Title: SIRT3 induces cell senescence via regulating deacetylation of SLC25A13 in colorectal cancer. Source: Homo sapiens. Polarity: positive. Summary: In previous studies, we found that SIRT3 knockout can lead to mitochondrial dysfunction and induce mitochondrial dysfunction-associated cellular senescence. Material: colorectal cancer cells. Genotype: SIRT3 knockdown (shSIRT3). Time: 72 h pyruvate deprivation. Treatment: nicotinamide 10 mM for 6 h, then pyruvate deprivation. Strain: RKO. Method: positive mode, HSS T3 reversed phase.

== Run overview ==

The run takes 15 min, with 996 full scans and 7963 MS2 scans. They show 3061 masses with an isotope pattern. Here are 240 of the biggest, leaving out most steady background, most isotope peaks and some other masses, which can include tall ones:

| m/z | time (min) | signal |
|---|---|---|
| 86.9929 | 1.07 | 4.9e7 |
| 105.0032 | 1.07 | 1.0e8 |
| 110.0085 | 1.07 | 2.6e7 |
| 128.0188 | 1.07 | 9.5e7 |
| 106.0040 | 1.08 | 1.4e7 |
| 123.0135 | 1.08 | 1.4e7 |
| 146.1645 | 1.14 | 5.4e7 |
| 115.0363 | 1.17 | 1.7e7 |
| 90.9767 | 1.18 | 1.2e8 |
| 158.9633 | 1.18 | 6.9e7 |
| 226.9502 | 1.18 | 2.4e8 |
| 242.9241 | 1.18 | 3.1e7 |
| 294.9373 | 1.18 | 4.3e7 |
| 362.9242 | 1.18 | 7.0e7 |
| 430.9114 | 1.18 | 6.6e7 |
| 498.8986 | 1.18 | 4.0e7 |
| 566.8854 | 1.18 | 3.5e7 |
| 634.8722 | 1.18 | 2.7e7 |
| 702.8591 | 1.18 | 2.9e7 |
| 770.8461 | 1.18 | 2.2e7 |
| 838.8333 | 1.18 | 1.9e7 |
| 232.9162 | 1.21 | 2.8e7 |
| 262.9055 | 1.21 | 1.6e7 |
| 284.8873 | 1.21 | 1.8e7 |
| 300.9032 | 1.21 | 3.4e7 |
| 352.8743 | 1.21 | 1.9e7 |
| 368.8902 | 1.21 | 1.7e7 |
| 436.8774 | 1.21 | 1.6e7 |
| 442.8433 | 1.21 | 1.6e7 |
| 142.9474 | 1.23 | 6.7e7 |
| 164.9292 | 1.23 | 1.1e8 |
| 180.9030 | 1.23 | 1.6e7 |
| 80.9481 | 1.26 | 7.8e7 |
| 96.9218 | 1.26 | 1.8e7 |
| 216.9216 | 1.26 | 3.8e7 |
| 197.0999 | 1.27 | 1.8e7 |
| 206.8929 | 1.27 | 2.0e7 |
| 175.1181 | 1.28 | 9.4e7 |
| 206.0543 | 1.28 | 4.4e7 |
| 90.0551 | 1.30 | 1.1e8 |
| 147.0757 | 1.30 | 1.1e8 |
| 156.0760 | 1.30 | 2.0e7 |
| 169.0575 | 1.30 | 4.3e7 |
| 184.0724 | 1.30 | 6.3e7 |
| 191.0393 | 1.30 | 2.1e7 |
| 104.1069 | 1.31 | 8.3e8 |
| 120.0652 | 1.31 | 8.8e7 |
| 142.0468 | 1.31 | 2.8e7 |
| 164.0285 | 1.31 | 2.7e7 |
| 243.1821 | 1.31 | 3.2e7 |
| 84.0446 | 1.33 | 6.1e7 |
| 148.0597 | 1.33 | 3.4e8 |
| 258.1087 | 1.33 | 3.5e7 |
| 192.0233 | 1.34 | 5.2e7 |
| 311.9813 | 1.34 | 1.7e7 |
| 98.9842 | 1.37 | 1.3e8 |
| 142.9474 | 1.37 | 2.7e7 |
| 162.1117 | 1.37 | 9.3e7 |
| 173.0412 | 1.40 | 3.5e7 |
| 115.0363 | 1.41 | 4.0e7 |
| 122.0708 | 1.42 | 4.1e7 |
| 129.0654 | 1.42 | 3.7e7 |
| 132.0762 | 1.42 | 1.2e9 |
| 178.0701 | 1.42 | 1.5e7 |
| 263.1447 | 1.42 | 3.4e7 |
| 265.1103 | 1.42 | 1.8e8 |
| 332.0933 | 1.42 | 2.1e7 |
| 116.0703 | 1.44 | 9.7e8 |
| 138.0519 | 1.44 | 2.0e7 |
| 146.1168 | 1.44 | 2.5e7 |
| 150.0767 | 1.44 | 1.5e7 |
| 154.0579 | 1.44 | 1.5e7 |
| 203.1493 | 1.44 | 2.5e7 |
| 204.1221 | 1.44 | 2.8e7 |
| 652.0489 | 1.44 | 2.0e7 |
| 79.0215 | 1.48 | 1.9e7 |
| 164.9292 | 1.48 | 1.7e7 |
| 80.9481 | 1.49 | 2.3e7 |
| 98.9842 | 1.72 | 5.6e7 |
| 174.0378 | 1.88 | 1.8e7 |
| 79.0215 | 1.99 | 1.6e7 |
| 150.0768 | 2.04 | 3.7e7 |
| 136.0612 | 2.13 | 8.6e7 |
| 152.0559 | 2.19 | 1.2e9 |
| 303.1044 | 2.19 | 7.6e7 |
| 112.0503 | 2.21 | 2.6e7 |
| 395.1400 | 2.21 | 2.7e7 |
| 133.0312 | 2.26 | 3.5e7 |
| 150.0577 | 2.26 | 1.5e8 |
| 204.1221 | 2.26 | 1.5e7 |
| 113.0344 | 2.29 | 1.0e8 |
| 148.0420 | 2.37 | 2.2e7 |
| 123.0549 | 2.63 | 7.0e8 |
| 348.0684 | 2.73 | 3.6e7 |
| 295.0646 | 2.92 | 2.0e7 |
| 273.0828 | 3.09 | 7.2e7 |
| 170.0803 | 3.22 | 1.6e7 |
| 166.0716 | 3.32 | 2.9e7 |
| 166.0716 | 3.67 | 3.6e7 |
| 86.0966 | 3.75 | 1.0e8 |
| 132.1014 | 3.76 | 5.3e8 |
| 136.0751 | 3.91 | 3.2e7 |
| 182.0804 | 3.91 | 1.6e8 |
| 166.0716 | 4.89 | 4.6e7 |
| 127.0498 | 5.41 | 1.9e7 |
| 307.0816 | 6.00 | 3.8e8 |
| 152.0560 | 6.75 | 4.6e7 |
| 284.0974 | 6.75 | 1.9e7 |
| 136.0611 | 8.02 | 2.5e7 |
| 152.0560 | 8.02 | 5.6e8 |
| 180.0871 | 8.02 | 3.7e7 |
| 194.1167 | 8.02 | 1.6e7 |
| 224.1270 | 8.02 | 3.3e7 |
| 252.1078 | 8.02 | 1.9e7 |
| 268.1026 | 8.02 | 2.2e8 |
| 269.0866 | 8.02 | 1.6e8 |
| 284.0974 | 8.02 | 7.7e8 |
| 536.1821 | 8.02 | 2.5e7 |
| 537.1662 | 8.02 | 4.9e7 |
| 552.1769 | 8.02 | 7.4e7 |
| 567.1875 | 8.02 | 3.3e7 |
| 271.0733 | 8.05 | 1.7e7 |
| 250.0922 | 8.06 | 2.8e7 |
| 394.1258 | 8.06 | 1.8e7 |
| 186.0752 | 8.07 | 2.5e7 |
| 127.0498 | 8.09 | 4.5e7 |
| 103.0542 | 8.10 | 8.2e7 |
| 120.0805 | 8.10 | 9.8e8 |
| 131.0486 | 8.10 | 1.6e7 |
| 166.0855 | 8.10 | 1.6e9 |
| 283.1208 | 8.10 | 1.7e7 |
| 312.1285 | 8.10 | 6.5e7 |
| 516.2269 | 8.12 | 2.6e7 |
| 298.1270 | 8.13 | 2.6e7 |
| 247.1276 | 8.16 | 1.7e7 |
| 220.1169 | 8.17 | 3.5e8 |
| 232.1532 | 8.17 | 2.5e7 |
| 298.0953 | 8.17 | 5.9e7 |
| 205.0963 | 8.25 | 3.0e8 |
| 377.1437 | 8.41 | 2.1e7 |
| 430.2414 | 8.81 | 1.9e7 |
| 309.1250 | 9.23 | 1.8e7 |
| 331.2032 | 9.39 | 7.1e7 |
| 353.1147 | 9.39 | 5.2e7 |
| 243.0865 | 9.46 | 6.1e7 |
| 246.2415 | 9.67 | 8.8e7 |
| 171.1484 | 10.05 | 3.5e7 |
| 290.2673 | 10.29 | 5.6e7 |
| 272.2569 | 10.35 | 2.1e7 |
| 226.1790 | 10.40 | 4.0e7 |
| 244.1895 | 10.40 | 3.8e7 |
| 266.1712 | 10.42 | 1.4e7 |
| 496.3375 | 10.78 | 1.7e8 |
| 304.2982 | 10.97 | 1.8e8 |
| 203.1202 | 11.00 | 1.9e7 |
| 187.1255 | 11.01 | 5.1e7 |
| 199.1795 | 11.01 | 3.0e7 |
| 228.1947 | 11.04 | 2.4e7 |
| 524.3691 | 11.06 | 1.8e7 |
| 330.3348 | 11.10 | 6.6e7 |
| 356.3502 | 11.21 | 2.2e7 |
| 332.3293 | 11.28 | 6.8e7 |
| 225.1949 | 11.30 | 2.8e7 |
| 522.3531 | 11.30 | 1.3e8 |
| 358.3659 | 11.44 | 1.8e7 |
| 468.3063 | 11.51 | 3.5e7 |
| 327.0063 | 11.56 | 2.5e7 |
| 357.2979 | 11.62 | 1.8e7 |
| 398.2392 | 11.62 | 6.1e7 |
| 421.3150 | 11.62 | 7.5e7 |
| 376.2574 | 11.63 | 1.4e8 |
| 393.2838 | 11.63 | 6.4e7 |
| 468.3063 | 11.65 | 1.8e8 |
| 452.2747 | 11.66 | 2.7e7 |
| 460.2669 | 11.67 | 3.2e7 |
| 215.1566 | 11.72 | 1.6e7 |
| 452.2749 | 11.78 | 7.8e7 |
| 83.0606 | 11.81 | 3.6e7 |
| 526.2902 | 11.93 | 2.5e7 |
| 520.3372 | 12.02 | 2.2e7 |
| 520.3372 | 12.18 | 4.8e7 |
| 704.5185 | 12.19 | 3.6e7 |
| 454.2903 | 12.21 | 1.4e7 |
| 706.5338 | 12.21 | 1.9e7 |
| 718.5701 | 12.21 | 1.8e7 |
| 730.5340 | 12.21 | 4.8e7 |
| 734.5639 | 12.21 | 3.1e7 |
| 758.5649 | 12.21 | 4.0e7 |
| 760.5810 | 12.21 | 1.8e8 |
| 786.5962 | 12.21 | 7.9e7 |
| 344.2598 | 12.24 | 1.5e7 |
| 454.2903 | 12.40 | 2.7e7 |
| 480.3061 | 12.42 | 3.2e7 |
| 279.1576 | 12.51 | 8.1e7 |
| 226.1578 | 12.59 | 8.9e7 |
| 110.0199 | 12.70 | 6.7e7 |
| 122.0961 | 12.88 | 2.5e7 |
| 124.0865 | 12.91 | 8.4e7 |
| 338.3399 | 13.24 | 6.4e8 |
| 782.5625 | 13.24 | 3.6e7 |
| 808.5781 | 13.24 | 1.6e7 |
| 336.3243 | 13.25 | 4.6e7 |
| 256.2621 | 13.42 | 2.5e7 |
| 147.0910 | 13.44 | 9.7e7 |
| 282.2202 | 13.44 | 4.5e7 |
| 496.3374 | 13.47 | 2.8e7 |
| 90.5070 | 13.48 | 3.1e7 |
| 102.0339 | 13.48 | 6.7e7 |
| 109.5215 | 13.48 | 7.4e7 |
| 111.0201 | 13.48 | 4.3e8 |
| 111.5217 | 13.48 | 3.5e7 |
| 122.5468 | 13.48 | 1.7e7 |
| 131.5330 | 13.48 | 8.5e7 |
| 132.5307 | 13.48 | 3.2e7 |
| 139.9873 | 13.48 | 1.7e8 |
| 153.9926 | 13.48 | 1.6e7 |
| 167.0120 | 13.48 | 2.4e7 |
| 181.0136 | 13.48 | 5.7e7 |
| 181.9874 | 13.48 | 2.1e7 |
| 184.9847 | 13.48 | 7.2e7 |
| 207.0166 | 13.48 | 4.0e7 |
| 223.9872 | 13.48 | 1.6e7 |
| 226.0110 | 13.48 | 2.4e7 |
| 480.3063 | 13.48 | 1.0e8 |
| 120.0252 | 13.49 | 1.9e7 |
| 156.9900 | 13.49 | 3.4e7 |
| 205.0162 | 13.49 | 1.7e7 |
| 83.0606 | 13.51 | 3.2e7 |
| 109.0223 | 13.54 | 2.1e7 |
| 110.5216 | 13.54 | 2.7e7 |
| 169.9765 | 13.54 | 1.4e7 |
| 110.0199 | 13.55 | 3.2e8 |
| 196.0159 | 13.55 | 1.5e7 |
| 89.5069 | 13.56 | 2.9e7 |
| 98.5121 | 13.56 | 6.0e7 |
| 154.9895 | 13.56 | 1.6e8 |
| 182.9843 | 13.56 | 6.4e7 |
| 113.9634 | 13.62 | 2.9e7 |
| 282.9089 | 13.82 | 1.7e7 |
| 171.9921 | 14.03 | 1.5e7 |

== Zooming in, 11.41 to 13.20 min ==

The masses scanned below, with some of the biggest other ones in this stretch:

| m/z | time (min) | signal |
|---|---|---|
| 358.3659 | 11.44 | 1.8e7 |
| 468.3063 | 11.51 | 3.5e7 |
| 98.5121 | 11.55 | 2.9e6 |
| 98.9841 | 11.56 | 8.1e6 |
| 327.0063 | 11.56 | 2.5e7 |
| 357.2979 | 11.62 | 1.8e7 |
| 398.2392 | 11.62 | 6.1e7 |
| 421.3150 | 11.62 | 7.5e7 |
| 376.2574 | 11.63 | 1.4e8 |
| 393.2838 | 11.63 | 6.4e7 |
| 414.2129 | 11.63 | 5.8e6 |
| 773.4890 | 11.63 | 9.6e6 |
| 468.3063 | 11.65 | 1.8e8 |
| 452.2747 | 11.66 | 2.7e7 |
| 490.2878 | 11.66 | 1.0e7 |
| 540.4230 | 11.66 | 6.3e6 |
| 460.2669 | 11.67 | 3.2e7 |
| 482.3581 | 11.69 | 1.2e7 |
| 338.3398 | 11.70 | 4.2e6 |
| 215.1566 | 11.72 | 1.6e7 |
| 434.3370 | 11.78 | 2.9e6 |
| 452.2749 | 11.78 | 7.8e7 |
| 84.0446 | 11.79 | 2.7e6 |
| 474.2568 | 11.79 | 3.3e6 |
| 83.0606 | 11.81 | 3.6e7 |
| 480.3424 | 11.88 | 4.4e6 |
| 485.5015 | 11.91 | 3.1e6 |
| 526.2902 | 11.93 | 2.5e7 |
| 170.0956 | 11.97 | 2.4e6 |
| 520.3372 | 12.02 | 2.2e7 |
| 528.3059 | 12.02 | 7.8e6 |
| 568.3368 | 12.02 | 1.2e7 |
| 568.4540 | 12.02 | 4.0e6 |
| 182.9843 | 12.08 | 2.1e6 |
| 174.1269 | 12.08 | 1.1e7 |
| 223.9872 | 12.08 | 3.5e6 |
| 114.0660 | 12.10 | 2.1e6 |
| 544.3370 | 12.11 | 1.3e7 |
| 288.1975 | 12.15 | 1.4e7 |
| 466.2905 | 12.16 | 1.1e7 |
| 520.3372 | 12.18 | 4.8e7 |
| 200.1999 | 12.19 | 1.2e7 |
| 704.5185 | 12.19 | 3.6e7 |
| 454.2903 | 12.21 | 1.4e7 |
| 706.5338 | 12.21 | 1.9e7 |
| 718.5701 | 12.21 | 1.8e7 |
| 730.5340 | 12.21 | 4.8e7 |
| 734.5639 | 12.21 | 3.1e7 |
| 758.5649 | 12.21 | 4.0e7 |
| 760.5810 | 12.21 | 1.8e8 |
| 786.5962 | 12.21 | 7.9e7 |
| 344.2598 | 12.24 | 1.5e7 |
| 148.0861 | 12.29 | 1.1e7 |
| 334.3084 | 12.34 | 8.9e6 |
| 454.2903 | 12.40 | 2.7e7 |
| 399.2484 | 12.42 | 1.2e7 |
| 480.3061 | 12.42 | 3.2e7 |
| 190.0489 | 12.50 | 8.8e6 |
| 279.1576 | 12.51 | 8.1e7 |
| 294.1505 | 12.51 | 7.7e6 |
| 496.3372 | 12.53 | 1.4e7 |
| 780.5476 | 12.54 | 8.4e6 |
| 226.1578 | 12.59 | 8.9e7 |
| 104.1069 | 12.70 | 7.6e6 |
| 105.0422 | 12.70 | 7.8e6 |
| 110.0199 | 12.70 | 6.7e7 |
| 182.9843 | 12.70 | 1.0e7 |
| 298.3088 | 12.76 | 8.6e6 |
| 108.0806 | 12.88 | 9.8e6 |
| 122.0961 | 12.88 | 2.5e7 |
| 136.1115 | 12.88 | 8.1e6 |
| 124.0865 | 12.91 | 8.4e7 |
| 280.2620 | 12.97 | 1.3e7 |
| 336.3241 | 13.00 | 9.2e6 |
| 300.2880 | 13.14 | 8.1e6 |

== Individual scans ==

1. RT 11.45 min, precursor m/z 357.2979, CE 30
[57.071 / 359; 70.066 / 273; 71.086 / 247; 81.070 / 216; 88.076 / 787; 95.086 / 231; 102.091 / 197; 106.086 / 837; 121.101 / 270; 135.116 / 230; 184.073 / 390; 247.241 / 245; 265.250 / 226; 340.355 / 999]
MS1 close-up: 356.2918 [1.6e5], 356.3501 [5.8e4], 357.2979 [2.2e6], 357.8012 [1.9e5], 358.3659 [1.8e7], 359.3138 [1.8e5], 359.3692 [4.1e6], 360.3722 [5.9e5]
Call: Fragments with one fitting formula: 135.116 C10H15+, 121.101 C9H13+, 106.086 C4H12NO2+, 102.091 C5H12NO+, 95.086 C7H11+, 88.076 C4H10NO+, 81.070 C6H9+, 71.086 C5H11+, 70.066 C4H8N+.

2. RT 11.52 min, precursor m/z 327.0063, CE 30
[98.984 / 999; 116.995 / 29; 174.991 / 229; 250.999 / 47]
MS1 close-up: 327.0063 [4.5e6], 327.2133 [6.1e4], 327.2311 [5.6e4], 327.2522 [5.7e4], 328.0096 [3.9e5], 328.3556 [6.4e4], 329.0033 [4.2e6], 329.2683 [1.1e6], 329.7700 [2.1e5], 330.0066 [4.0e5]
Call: Best ion formula, uncertain: C9H19Cl3O4P+.

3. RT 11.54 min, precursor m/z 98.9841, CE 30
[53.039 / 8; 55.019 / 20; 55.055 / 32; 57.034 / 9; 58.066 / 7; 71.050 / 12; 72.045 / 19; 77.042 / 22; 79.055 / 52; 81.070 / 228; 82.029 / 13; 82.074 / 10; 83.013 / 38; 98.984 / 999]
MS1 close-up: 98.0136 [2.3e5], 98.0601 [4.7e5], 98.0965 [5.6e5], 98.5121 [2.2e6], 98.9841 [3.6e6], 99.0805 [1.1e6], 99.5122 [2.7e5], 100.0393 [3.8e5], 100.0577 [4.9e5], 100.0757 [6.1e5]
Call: The ion is H4O4P+. May be an in-source fragment. The spectrum may be mixed.

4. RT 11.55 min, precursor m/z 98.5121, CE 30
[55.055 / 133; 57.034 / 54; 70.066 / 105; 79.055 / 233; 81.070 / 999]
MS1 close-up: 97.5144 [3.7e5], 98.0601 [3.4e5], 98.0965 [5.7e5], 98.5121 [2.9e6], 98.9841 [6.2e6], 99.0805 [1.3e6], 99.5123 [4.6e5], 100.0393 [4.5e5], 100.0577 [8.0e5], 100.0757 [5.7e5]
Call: Unknown. The spectrum may be mixed.

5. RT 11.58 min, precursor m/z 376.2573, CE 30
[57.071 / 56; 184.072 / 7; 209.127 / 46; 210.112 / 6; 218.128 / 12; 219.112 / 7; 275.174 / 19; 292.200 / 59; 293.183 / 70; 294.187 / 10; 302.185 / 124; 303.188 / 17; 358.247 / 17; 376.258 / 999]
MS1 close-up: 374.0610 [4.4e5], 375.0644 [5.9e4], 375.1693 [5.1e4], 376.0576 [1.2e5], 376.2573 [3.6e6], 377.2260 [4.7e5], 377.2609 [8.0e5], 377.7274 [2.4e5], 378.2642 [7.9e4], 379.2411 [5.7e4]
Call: The ion is C21H34N3O3+.

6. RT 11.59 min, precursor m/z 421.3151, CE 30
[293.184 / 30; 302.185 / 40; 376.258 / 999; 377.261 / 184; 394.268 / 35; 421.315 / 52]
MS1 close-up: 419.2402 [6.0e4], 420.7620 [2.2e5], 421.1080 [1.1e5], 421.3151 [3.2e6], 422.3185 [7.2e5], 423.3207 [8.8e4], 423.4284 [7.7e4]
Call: Tentative formulas, best first: C23H41N4O3+ 0.44.

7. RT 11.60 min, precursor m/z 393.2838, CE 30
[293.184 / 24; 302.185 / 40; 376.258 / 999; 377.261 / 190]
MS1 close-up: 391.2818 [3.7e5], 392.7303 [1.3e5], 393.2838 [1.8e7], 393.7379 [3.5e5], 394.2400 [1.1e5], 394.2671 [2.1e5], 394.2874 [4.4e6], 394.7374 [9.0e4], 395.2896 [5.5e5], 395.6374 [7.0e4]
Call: Comes out with scan 5, and the two masses fit one molecule, C21H33N3O3, as [M+H]+ there and [M+NH4]+ here. Tentatively CC(C)(C)C(=O)Nc1cc(NC(=O)C(C)(C)C)cc(NC(=O)C(C)(C)C)c1 (C21H33N3O3, [M+NH4]+). Estimated probability 0.66.
Peak formulas, by exact mass:
- 376.258 = C21H34N3O3+ loss of NH3
Possible structures for C21H33N3O3 [M+NH4]+ (probability):
- CC(C)(C)C(=O)Nc1cc(NC(=O)C(C)(C)C)cc(NC(=O)C(C)(C)C)c1 0.66
- N-[3,5-bis(2-methylbutanoylamino)phenyl]-2-methylbutanamide, CCC(C)C(=O)Nc1cc(NC(=O)C(C)CC)cc(NC(=O)C(C)CC)c1 0.05
- other 0.29

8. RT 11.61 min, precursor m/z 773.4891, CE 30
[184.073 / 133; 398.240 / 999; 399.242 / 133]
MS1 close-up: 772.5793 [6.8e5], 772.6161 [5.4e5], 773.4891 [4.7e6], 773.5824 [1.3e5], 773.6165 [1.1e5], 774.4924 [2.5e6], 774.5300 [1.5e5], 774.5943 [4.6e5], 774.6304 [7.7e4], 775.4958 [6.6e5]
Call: Appears at about the same time as scan 7, and together they fit one molecule, C21H33N3O3, as [M+NH4]+ there and [2M+Na]+ here. Tentatively CC(C)(C)C(=O)Nc1cc(NC(=O)C(C)(C)C)cc(NC(=O)C(C)(C)C)c1 (C21H33N3O3, [2M+Na]+). Another ion of the same compound would help confirm this. Estimated probability 0.61.

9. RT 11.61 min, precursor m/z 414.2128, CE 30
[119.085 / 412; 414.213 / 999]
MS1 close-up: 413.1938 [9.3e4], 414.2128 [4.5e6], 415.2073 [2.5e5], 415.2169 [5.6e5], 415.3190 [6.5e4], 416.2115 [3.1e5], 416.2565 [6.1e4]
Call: Comes out with scan 7, and together they fit one molecule, C21H33N3O3, as [M+NH4]+ there and [M+K]+ here. Tentatively CC(C)(C)C(=O)Nc1cc(NC(=O)C(C)(C)C)cc(NC(=O)C(C)(C)C)c1 (C21H33N3O3, [M+K]+). Another ion of the same compound would help confirm this. Estimated probability 0.61.
Peak formulas, by exact mass:
- 119.085 = C9H11+
- 414.213 = C21H33KN3O3+ precursor

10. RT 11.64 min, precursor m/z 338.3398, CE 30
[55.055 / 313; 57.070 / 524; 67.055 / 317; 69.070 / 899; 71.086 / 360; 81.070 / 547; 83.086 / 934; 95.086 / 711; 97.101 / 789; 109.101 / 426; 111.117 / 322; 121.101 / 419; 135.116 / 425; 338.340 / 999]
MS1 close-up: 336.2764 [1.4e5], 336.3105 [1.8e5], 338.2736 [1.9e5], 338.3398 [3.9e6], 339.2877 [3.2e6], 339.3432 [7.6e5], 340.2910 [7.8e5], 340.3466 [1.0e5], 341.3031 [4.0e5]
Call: Ion C22H44NO+, likely [M+H]+ of C22H43NO; structure open. Estimated probability 0.93.
Peak formulas, by exact mass:
- 55.055 = C4H7+
- 57.070 = C4H9+
- 67.055 = C5H7+
- 69.070 = C5H9+
- 71.086 = C5H11+
- 81.070 = C6H9+
- 83.086 = C6H11+
- 95.086 = C7H11+
- 97.101 = C7H13+
- 109.101 = C8H13+
- 111.117 = C8H15+
- 121.101 = C9H13+
- 135.116 = C10H15+
- 338.340 = C22H44NO+ precursor

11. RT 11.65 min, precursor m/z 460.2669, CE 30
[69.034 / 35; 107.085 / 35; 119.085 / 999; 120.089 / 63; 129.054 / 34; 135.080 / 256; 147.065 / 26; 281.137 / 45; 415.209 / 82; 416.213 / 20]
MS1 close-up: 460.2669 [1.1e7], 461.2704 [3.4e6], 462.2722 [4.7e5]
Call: Tentative formulas, best first: C26H38NO6+ 0.89. Assuming C26H38NO6+: assigned ions: 281.137 C15H21O5+, 135.080 C9H11O+, 119.085 C9H11+. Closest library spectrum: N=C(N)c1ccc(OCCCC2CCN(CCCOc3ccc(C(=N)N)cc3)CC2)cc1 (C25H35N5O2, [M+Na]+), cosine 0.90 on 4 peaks; too weak to name it.

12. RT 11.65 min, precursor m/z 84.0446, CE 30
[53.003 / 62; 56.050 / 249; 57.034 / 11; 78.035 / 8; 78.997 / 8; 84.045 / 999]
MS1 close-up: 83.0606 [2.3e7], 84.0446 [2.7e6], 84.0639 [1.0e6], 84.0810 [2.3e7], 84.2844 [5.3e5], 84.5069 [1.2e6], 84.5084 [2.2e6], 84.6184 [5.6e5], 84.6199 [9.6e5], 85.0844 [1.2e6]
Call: Neutral losses: CO to 56.050. The spectrum may be mixed.

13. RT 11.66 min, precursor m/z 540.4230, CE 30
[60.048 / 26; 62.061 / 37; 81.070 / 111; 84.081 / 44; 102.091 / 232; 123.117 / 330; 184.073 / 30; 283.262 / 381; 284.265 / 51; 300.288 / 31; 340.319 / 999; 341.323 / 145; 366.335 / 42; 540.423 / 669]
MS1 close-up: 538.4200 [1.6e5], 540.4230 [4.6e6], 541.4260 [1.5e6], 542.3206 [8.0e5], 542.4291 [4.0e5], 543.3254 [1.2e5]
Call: Ion C31H58NO6+, likely [M+H]+ of C31H57NO6; structure open. Estimated probability 0.80.
Peak formulas, by exact mass:
- 81.070 = C6H9+
- 84.081 = C5H10N+
- 102.091 = C5H12NO+
- 123.117 = C9H15+
- 340.319 = C21H42NO2+
- 540.423 = C31H58NO6+ precursor
Possible structures for C31H57NO6 [M+H]+ (probability):
- CCCCCCCCCCCCCCCC(=O)OCCN1C(C)(C)CC(OC(=O)CCC(=O)O)CC1(C)C (in silico) 0.23
- other 0.77

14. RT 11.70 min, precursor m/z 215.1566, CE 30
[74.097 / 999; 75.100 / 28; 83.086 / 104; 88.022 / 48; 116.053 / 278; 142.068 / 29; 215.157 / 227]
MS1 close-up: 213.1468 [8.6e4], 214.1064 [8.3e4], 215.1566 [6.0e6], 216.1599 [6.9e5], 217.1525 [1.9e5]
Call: [M+H]+ of C11H22N2S, probably 3-cyclohexyl-1,1-diethylthiourea, CCN(CC)C(=S)NC1CCCCC1. Estimated probability 0.77.
Peak formulas, by exact mass:
- 74.097 = C4H12N+ (piece *N(CC)CC)
- 83.086 = C6H11+ (piece *C1CCCCC1)
- 88.022 = C3H6NS+ loss of C8H17N
- 116.053 = C5H10NS+ (piece *C(=S)N(CC)CC)
- 215.157 = C11H23N2S+ precursor
Possible structures for C11H22N2S [M+H]+ (probability):
- 3-cyclohexyl-1,1-diethylthiourea, CCN(CC)C(=S)NC1CCCCC1 0.77
- other 0.23

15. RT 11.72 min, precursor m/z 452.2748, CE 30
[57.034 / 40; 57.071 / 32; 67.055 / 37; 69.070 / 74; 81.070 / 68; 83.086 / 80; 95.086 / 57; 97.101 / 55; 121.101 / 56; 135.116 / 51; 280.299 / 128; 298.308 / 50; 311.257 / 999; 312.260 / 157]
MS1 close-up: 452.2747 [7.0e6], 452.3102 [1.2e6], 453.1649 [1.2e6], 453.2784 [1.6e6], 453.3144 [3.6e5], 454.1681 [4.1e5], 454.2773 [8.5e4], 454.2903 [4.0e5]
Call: lysophosphatidylethanolamine; LPE 16:1; C21H42NO7P; [M+H]+.
Peak formulas, by exact mass:
- 69.070 = C5H9+
- 81.070 = C6H9+
- 83.086 = C6H11+
- 95.086 = C7H11+
- 97.101 = C7H13+
- 121.101 = C9H13+
- 135.116 = C10H15+
- 280.299 = C19H38N+ loss of C2H5O7P
- 311.257 = C19H35O3+ loss of C2H8NO4P

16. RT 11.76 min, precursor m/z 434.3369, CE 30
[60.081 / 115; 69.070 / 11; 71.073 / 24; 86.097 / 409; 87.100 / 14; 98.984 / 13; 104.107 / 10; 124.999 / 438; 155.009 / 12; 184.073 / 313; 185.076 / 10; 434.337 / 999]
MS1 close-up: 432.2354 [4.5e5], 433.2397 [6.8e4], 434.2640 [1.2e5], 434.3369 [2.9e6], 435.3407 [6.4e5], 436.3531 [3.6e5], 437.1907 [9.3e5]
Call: Ion C23H49NO4P+, likely [M+H]+ of C23H48NO4P; structure open. Estimated probability 0.82.
Peak formulas, by exact mass:
- 60.081 = C3H10N+
- 86.097 = C5H12N+
- 124.999 = C2H6O4P+
- 184.073 = C5H15NO4P+
- 434.337 = C23H49NO4P+ precursor

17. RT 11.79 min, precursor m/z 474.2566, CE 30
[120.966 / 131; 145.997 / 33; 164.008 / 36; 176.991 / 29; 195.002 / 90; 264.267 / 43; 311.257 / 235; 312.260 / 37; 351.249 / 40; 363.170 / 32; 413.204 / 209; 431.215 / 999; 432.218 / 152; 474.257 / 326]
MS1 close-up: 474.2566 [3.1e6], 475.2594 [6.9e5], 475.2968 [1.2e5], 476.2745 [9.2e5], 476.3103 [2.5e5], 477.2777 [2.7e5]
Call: Elutes with scan 15, and together they fit one molecule, C21H42NO7P, as [M+H]+ there and [M+Na]+ here. Tentatively the lipid LPE 16:1 (C21H42NO7P, [M+Na]+). Estimated probability 0.52.
Peak formulas, by exact mass:
- 195.002 = C3H9NaO6P+
- 264.267 = C18H34N+
- 311.257 = C19H35O3+ loss of C2H7NNaO4P
- 431.215 = C19H37NaO7P+ loss of C2H5N
- 474.257 = C21H42NNaO7P+ precursor

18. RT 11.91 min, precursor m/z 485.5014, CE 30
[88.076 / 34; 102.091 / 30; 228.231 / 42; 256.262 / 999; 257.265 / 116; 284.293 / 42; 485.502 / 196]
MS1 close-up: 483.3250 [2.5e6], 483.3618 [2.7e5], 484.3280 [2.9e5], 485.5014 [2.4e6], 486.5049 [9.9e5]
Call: Tentative formulas, best first: C30H65N2O2+ 0.88. If right, neutral C30H64N2O2, [M+H]+. Assuming C30H65N2O2+: assigned product ions: 256.262 C16H34NO+, 228.231 C14H30NO+.

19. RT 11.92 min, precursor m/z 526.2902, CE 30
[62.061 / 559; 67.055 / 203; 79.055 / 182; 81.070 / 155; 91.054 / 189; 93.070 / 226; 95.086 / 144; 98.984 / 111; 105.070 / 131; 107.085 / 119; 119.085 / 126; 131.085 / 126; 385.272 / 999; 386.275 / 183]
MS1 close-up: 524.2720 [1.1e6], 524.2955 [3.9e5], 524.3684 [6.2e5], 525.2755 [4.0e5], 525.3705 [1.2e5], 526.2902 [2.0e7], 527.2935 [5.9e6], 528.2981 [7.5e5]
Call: The ion is C27H45NO7P+. Estimated probability 1.00.
Peak formulas, by exact mass:
- 62.061 = C2H8NO+
- 67.055 = C5H7+
- 79.055 = C6H7+
- 81.070 = C6H9+
- 91.054 = C7H7+
- 93.070 = C7H9+
- 95.086 = C7H11+
- 98.984 = H4O4P+
- 105.070 = C8H9+
- 107.085 = C8H11+
- 119.085 = C9H11+
- 131.085 = C10H11+

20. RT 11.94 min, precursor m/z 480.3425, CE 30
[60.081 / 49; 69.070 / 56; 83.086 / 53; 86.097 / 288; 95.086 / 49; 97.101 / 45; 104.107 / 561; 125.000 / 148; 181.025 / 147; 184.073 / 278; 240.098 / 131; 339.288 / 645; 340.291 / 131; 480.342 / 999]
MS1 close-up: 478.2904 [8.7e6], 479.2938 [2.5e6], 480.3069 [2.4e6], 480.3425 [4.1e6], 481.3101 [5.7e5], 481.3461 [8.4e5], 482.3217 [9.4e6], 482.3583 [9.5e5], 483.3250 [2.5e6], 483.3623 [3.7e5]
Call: The ion is C24H51NO6P+. Estimated probability 1.00.
Peak formulas, by exact mass:
- 60.081 = C3H10N+
- 69.070 = C5H9+
- 83.086 = C6H11+
- 86.097 = C5H12N+
- 95.086 = C7H11+
- 97.101 = C7H13+
- 104.107 = C5H14NO+
- 125.000 = C2H6O4P+
- 181.025 = C5H10O5P+
- 184.073 = C5H15NO4P+
- 240.098 = C8H19NO5P+
- 480.342 = C24H51NO6P+ precursor

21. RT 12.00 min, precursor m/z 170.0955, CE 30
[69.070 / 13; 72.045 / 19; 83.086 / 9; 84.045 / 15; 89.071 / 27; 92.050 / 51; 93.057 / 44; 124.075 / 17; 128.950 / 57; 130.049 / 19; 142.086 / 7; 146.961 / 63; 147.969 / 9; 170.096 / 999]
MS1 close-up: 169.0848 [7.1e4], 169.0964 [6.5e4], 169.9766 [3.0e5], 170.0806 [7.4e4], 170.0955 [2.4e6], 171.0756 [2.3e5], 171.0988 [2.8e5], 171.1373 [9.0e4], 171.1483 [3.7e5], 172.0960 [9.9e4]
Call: The ion is C12H12N+.

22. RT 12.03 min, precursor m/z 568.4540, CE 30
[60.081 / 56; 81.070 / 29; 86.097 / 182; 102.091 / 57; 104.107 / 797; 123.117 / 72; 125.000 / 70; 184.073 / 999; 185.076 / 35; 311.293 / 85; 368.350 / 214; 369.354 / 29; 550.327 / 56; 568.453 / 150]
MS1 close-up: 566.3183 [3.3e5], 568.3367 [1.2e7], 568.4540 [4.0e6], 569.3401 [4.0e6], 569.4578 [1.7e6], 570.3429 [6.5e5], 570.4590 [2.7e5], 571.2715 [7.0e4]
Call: Fragments with one fitting formula: 123.117 C9H15+, 104.107 C5H14NO+, 102.091 C5H12NO+, 86.097 C5H12N+. The spectrum may be mixed.

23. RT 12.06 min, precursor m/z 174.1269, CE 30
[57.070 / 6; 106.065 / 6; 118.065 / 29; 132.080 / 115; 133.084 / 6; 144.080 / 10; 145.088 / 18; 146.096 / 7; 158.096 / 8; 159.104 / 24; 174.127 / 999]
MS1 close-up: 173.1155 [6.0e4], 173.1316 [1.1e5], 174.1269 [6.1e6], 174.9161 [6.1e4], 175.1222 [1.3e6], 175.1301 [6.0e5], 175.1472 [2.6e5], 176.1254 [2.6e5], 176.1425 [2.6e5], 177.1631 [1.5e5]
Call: [M+H]+ of C12H15N, probably 2,2,4-Trimethyl-1,2-dihydroquinoline, CC1=CC(C)(C)Nc2ccccc21. Estimated probability 0.87.
Peak formulas, by exact mass:
- 57.070 = C4H9+ loss of C8H7N
- 106.065 = C7H8N+ loss of C5H8
- 118.065 = C8H8N+ loss of C4H8
- 132.080 = C9H10N+ loss of C3H6
- 144.080 = C10H10N+ loss of C2H6
- 145.088 = C10H11N+•
- 146.096 = C10H12N+ loss of C2H4
- 158.096 = C11H12N+ loss of CH4
- 159.104 = C11H13N+•
- 174.127 = C12H16N+ precursor
Possible structures for C12H15N [M+H]+ (probability):
- 2,2,4-Trimethyl-1,2-dihydroquinoline, CC1=CC(C)(C)Nc2ccccc21 0.87
- other 0.13

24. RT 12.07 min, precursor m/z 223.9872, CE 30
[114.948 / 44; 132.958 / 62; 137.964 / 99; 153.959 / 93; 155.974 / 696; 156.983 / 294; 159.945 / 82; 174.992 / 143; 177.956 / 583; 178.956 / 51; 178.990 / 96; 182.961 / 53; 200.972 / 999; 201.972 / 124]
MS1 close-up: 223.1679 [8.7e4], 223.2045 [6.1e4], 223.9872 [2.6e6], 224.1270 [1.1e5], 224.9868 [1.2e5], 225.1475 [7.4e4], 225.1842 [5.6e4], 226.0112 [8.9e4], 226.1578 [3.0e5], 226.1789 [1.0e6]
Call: Reads as inorganic or metal-containing ion. Estimated probability 0.80.

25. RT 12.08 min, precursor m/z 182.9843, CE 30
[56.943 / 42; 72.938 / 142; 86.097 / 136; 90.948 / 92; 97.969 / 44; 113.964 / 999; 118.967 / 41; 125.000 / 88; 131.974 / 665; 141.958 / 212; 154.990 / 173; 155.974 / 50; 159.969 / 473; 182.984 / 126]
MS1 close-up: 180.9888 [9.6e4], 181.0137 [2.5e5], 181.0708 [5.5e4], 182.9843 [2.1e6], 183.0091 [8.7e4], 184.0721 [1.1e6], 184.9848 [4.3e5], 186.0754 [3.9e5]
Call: Reads as inorganic or metal-containing ion. Estimated probability 0.80.

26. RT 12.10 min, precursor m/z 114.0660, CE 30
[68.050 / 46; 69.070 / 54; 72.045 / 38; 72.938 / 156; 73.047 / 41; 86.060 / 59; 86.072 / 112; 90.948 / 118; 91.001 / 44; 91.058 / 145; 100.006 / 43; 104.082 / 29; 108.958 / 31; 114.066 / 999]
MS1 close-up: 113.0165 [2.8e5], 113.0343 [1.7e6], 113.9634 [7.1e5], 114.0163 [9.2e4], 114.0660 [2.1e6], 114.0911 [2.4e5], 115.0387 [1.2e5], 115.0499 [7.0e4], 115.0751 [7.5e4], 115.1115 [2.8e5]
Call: Best ion formula, uncertain: C4H8N3O+. This spectrum alone may not be enough to confirm it.

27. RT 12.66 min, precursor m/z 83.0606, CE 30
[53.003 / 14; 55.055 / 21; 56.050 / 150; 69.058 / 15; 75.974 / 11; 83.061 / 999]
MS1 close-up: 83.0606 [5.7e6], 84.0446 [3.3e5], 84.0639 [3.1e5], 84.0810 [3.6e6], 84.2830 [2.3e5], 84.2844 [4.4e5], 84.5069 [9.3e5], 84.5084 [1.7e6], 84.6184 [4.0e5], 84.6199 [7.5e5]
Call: Ion C4H7N2+, likely [M+H]+ of C4H6N2; structure open. Estimated probability 0.73.
Peak formulas, by exact mass:
- 56.050 = C3H6N+ loss of HCN
- 83.061 = C4H7N2+ precursor
Possible structures for C4H6N2 [M+H]+ (probability):
- Fomepizole, Cc1cn[nH]c1 0.23
- 4-methylimidazole, Cc1cnc[nH]1 0.06
- 1-Methylimidazole, Cn1ccnc1 0.05
- 2-Methylimidazole, Cc1ncc[nH]1 0.04
- other 0.62

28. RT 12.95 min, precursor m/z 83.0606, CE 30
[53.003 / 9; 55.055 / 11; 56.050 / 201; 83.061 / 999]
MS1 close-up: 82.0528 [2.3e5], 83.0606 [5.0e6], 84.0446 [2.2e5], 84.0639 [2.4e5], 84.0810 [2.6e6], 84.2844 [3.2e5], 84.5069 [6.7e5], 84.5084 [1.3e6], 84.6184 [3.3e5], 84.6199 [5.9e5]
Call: Ion C4H7N2+, likely [M+H]+ of C4H6N2; structure open. Estimated probability 0.73.
Peak formulas, by exact mass:
- 56.050 = C3H6N+ loss of HCN
- 83.061 = C4H7N2+ precursor
Possible structures for C4H6N2 [M+H]+ (probability):
- Fomepizole, Cc1cn[nH]c1 0.23
- 4-methylimidazole, Cc1cnc[nH]1 0.06
- 1-Methylimidazole, Cn1ccnc1 0.05
- 2-Methylimidazole, Cc1ncc[nH]1 0.04
- other 0.62

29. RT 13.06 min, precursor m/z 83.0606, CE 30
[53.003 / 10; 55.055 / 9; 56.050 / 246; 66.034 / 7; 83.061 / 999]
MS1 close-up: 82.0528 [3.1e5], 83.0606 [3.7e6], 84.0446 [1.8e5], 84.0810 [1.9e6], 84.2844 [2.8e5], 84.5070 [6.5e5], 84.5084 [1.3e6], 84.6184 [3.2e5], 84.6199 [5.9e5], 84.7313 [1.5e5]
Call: Ion C4H7N2+, likely [M+H]+ of C4H6N2; structure open. Estimated probability 0.73.
Peak formulas, by exact mass:
- 56.050 = C3H6N+ loss of HCN
- 83.061 = C4H7N2+ precursor
Possible structures for C4H6N2 [M+H]+ (probability):
- Fomepizole, Cc1cn[nH]c1 0.23
- 4-methylimidazole, Cc1cnc[nH]1 0.06
- 1-Methylimidazole, Cn1ccnc1 0.05
- 2-Methylimidazole, Cc1ncc[nH]1 0.04
- other 0.62

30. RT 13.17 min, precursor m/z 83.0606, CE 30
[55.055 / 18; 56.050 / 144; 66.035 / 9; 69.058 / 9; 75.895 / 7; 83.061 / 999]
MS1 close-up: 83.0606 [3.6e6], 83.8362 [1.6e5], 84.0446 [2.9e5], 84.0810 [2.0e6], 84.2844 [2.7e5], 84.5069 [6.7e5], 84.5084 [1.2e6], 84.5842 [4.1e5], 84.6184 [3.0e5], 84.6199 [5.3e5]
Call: Ion C4H7N2+, likely [M+H]+ of C4H6N2; structure open. Estimated probability 0.71.
Peak formulas, by exact mass:
- 56.050 = C3H6N+ loss of HCN
- 66.035 = C4H4N+ loss of NH3
- 83.061 = C4H7N2+ precursor
Possible structures for C4H6N2 [M+H]+ (probability):
- Fomepizole, Cc1cn[nH]c1 0.23
- 4-methylimidazole, Cc1cnc[nH]1 0.06
- 1-Methylimidazole, Cn1ccnc1 0.05
- 2-Methylimidazole, Cc1ncc[nH]1 0.04
- other 0.62

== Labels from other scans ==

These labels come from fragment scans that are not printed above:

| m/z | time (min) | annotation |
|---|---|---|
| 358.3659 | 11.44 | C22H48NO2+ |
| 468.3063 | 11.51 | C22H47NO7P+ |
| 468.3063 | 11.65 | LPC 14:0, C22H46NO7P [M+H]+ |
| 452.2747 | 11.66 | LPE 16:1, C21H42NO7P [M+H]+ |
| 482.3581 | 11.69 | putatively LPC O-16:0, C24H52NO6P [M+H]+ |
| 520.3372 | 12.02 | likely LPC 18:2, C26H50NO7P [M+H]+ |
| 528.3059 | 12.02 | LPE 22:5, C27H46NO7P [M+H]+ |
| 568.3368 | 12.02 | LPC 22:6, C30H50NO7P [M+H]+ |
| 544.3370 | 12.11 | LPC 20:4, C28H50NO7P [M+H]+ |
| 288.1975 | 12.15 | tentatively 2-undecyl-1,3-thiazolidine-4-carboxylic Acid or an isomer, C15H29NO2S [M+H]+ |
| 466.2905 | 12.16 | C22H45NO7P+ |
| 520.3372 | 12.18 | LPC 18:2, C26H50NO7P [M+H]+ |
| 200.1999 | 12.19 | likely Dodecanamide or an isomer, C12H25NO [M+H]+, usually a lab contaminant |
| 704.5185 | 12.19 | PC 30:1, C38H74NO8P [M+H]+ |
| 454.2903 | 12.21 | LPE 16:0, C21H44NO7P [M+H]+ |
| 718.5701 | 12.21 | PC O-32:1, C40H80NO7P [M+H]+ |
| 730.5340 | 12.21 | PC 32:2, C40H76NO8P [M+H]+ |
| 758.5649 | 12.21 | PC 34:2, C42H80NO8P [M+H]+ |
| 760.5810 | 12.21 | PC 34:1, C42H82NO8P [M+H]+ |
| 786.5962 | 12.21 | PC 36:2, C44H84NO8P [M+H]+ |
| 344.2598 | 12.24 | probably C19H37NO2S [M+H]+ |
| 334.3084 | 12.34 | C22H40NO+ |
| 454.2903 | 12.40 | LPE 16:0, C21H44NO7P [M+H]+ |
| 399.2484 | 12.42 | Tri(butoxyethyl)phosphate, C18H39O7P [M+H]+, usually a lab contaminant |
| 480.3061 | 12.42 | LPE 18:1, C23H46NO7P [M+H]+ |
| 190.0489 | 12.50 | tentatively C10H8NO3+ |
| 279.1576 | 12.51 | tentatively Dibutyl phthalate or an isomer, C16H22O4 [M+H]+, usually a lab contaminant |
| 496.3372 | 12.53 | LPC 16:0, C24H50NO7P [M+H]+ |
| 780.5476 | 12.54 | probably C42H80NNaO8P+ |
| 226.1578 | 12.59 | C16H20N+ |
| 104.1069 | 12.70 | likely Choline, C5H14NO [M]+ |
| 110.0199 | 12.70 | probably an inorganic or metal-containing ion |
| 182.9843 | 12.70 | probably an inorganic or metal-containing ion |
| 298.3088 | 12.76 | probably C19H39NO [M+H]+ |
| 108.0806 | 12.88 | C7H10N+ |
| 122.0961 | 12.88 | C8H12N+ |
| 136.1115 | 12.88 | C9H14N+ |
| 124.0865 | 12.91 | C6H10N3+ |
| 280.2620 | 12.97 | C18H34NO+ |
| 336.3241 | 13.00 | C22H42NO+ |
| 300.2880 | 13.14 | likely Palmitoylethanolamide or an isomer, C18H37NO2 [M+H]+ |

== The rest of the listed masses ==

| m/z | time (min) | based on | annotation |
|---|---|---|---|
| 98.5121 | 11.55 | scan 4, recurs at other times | unknown (perhaps background, or a peak's tail) |
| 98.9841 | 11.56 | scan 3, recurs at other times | probably H4O4P+ (the spectrum may be mixed) (perhaps background, or a peak's tail) |
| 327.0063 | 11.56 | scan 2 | tentatively C9H19Cl3O4P+ |
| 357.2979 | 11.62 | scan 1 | unknown |
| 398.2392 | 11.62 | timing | probably [M+Na]+ of the molecule that gives 393.2838 (C21H33N3O3), usually a lab contaminant |
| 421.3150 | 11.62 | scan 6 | unknown |
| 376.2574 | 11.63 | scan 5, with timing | probably [M+H]+ of the molecule that gives 393.2838 (C21H33N3O3), usually a lab contaminant |
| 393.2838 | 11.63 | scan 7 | tentatively CC(C)(C)C(=O)Nc1cc(NC(=O)C(C)(C)C)cc(NC(=O)C(C)(C)C)c1, C21H33N3O3 [M+NH4]+, usually a lab contaminant |
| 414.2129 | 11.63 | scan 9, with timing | probably [M+K]+ of the molecule that gives 393.2838 (C21H33N3O3), usually a lab contaminant |
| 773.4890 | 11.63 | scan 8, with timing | probably [2M+Na]+ of the molecule that gives 393.2838 (C21H33N3O3), usually a lab contaminant |
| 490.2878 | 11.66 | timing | probably [M+Na]+ of the molecule that gives 468.3063 (LPC 14:0) |
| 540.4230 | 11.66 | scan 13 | probably C31H57NO6 [M+H]+ |
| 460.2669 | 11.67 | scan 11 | unknown |
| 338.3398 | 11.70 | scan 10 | probably C22H43NO [M+H]+ |
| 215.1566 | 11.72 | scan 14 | likely 3-cyclohexyl-1,1-diethylthiourea, C11H22N2S [M+H]+, usually a lab contaminant |
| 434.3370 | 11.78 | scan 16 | probably C23H48NO4P [M+H]+ |
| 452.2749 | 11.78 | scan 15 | LPE 16:1, C21H42NO7P [M+H]+ |
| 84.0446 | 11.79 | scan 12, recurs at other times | unknown (perhaps background, or a peak's tail) |
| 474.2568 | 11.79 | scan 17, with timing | probably [M+Na]+ of the molecule that gives 452.2749 (LPE 16:1) |
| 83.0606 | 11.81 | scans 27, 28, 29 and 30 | probably C4H6N2 [M+H]+ |
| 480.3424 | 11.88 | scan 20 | C24H51NO6P+ |
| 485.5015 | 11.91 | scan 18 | unknown |
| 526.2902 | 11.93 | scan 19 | C27H45NO7P+ |
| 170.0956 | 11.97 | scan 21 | probably C12H12N+ |
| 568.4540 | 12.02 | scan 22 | unknown |
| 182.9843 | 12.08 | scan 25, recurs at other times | probably an inorganic or metal-containing ion (perhaps background, or a peak's tail) |
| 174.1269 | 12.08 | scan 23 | likely 2,2,4-Trimethyl-1,2-dihydroquinoline, C12H15N [M+H]+, usually a lab contaminant |
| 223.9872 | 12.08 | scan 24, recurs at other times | probably an inorganic or metal-containing ion (perhaps background, or a peak's tail) |
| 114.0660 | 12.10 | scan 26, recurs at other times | tentatively C4H8N3O+ (perhaps background, or a peak's tail) |
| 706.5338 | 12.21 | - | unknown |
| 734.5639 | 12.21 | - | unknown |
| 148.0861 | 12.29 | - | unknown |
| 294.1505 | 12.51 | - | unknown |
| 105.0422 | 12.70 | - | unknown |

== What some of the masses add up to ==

- At 11.63 min, 5 masses probably come from one molecule, tentatively CC(C)(C)C(=O)Nc1cc(NC(=O)C(C)(C)C)cc(NC(=O)C(C)(C)C)c1 (C21H33N3O3), usually a lab contaminant: 393.2838 [M+NH4]+, 376.2574 [M+H]+, 398.2392 [M+Na]+, 414.2129 [M+K]+ and 773.4890 [2M+Na]+.
- At 11.65 min, 2 masses probably come from one molecule, LPC 14:0 (C22H46NO7P): 468.3063 [M+H]+ and 490.2878 [M+Na]+.
- At 11.78 min, 2 masses probably come from one molecule, LPE 16:1 (C21H42NO7P): 452.2749 [M+H]+ and 474.2568 [M+Na]+.